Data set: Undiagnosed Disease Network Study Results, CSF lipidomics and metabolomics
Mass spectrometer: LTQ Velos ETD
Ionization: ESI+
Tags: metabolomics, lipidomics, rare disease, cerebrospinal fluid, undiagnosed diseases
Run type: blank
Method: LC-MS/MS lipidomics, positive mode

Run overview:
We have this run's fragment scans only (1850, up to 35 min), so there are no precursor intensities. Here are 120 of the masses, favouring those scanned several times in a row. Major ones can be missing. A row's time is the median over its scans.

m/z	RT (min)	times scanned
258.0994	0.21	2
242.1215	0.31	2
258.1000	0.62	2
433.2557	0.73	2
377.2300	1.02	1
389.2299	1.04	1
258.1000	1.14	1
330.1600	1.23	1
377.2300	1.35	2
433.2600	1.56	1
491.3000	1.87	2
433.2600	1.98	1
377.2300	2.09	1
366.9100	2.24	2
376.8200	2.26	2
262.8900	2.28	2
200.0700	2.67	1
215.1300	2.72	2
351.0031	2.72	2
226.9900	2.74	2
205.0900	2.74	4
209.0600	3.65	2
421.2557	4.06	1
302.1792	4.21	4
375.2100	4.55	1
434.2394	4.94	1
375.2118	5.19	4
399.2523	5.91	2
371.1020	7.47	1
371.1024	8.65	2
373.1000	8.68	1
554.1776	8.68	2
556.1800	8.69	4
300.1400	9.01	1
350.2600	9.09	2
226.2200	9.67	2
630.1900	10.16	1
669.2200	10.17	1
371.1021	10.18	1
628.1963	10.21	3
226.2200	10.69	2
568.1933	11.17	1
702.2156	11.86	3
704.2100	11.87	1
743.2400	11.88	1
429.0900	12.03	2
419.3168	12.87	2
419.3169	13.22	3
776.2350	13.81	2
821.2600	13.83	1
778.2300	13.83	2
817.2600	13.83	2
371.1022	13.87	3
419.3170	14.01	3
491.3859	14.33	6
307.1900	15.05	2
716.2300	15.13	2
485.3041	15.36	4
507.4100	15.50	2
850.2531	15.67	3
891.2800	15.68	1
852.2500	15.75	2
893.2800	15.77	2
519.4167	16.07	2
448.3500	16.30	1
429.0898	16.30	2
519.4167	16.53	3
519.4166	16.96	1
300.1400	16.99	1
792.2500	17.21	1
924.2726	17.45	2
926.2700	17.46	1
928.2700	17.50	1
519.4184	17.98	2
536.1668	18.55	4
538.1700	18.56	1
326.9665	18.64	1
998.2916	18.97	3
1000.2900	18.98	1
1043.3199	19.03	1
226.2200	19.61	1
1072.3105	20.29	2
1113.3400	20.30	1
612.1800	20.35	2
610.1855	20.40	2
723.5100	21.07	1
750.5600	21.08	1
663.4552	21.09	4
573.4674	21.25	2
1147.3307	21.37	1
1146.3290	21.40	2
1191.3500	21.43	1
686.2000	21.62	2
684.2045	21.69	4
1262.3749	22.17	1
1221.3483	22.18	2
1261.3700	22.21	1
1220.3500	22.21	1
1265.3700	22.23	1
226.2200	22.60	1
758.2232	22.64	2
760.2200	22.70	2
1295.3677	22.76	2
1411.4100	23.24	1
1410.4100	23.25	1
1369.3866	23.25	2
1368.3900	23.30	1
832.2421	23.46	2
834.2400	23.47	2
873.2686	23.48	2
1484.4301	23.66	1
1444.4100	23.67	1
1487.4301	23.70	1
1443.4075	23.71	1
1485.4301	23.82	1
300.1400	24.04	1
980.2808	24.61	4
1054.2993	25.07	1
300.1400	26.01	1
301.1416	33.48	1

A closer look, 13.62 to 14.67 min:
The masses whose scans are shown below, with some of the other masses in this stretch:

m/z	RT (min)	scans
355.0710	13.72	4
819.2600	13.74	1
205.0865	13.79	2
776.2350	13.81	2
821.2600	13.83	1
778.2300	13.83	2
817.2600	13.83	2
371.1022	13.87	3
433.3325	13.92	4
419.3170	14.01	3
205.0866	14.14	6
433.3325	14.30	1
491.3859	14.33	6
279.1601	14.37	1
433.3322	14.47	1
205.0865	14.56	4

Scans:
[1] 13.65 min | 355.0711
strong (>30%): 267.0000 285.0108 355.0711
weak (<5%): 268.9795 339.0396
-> Likely siloxane background ion. Confidence 0.95.

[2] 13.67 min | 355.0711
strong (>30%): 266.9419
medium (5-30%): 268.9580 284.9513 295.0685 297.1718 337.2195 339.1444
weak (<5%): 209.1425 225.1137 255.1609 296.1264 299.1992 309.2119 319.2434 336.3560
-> Likely siloxane background ion. This scan alone may not settle the call. Confidence 0.93.

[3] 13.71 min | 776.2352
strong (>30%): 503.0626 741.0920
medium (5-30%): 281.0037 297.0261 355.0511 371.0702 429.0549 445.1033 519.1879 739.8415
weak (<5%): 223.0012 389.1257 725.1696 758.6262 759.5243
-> Likely siloxane background ion. This scan alone may not settle the call. Confidence 0.93.

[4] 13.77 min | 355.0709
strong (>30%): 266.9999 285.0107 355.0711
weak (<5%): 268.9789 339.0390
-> Likely siloxane background ion. Confidence 0.95.

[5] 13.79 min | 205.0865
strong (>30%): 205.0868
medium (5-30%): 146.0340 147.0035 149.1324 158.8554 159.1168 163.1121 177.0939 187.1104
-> Tentative composition C12H13O3+. This scan alone may not settle the call.

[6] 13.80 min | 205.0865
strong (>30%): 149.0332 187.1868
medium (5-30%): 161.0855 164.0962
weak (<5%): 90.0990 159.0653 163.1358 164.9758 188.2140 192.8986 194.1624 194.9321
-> Tentative composition C12H13O3+. May be an in-source fragment. Much of the strong signal is not assigned to this ion.

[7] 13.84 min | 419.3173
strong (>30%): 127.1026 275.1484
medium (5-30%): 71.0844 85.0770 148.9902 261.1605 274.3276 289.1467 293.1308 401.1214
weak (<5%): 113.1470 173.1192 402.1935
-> Tentative composition C26H43O4+. This scan alone may not settle the call. Much of the strong signal is not assigned to this ion.

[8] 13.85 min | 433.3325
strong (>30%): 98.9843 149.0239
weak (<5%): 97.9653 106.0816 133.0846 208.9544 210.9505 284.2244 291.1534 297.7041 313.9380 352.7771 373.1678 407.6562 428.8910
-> Tentative composition C27H45O4+. Confidence 0.58.
Candidates for C27H44O4 [M+H]+, with the chance of each: 2-O-decyl 1-O-nonyl benzene-1,2-dicarboxylate, CCCCCCCCCCOC(=O)c1ccccc1C(=O)OCCCCCCCCC: 16%; not listed: 84%
Annotated peaks: 149.0239 C8H5O3+

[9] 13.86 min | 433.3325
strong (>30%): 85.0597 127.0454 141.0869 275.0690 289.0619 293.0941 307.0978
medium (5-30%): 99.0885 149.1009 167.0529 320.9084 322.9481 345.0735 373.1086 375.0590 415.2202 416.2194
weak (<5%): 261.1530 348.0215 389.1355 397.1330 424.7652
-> Tentative composition C27H45O4+. This scan alone may not settle the call. Much of the strong signal is not assigned to this ion.

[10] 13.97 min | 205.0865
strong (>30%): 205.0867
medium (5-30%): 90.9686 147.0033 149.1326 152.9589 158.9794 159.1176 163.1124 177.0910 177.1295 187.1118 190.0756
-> Tentative composition C12H13O3+. This scan alone may not settle the call.

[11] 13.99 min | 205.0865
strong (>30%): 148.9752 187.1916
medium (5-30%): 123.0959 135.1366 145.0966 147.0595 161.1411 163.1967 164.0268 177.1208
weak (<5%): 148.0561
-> Tentative composition C12H13O3+. This scan alone may not settle the call. Much of the strong signal is not assigned to this ion.

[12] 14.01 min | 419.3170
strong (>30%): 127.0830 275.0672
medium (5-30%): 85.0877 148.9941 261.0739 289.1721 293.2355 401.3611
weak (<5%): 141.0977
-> Tentative composition C26H43O4+. Much of the strong signal is not assigned to this ion.

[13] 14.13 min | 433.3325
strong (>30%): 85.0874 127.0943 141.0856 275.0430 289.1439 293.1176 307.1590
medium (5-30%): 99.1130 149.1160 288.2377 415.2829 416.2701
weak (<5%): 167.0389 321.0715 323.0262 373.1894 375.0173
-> Tentative composition C27H45O4+. This scan alone may not settle the call. Much of the strong signal is not assigned to this ion.

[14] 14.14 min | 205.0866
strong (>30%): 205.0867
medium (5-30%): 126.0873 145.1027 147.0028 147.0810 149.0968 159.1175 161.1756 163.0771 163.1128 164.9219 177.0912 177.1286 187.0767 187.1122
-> Tentative composition C12H13O3+.

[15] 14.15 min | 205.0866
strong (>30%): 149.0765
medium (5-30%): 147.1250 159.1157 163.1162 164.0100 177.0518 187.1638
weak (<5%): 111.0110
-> Tentative composition C12H13O3+. This scan alone may not settle the call. Much of the strong signal is not assigned to this ion.

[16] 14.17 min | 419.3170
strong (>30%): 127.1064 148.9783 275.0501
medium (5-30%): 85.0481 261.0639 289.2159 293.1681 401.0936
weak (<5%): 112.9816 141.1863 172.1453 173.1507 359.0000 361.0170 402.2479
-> Tentative composition C26H43O4+. This scan alone may not settle the call. Much of the strong signal is not assigned to this ion.

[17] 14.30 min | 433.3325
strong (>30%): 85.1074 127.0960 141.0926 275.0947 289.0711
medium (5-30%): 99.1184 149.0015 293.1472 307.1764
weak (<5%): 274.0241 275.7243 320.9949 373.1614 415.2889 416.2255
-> Tentative composition C27H45O4+. This scan alone may not settle the call. Much of the strong signal is not assigned to this ion.

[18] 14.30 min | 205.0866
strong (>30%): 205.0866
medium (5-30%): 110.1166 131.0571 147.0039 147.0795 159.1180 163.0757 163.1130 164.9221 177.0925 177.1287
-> Tentative composition C12H13O3+. This scan alone may not settle the call.

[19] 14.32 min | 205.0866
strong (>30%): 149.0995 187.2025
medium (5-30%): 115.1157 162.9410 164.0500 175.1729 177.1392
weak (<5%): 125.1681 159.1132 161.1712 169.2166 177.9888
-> Tentative composition C12H13O3+. This scan alone may not settle the call. Much of the strong signal is not assigned to this ion.

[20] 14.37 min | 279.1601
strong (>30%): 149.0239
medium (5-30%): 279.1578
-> Ion C16H23O4+, likely [M+H]+ of C16H22O4; structure open. Confidence 0.81. Likely class: Benzene and substituted derivatives.
Candidates for C16H22O4 [M+H]+, with the chance of each: Dibutyl phthalate, CCCCOC(=O)c1ccccc1C(=O)OCCCC: 26%; Octyl hydrogen phthalate, CCCCCCCCOC(=O)c1ccccc1C(=O)O: 5%; Diisobutyl phthalate, CC(C)COC(=O)c1ccccc1C(=O)OCC(C)C: 5%; not listed: 64%
Annotated peaks: 279.1578 C16H23O4+ (precursor); 149.0239 C8H5O3+ loss of C8H18O

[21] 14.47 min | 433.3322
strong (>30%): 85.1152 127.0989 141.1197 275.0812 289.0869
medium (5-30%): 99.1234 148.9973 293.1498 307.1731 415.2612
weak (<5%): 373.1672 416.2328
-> Tentative composition C27H45O4+. This scan alone may not settle the call. Much of the strong signal is not assigned to this ion.

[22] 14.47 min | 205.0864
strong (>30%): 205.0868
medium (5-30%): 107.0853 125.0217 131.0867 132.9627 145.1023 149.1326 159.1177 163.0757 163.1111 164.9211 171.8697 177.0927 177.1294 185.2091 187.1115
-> Tentative composition C12H13O3+. This scan alone may not settle the call.

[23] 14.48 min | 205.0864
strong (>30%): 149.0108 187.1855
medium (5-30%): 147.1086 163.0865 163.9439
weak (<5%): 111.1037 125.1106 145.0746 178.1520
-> Tentative composition C12H13O3+. This scan alone may not settle the call. Much of the strong signal is not assigned to this ion.

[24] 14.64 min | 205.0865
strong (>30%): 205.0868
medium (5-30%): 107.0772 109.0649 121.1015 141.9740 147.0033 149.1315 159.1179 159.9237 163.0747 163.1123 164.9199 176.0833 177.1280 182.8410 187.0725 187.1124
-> Ion formula C12H13O3+; adduct and structure open. This scan alone may not settle the call.

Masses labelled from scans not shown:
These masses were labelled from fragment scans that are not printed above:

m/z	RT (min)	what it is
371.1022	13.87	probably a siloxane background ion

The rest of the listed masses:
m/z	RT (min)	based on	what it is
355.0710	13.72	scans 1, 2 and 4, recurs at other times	probably a siloxane background ion (perhaps background, or a peak's tail)
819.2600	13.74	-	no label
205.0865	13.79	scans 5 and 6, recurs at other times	tentatively C12H13O3+ (perhaps background, or a peak's tail)
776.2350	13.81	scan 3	probably a siloxane background ion
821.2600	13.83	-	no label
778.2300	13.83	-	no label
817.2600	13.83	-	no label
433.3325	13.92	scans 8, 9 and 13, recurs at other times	tentatively C27H45O4+ (perhaps background, or a peak's tail)
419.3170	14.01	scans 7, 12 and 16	tentatively C26H43O4+ (the spectrum may be mixed)
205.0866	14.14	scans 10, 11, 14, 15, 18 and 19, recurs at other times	tentatively C12H13O3+ (perhaps background, or a peak's tail)
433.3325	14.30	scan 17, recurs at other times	tentatively C27H45O4+ (the spectrum may be mixed) (perhaps background, or a peak's tail)
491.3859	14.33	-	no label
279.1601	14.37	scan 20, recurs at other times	probably C16H22O4 [M+H]+ (perhaps background, or a peak's tail)
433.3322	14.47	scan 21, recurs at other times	tentatively C27H45O4+ (the spectrum may be mixed) (perhaps background, or a peak's tail)
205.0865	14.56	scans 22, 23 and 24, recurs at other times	tentatively C12H13O3+ (perhaps background, or a peak's tail)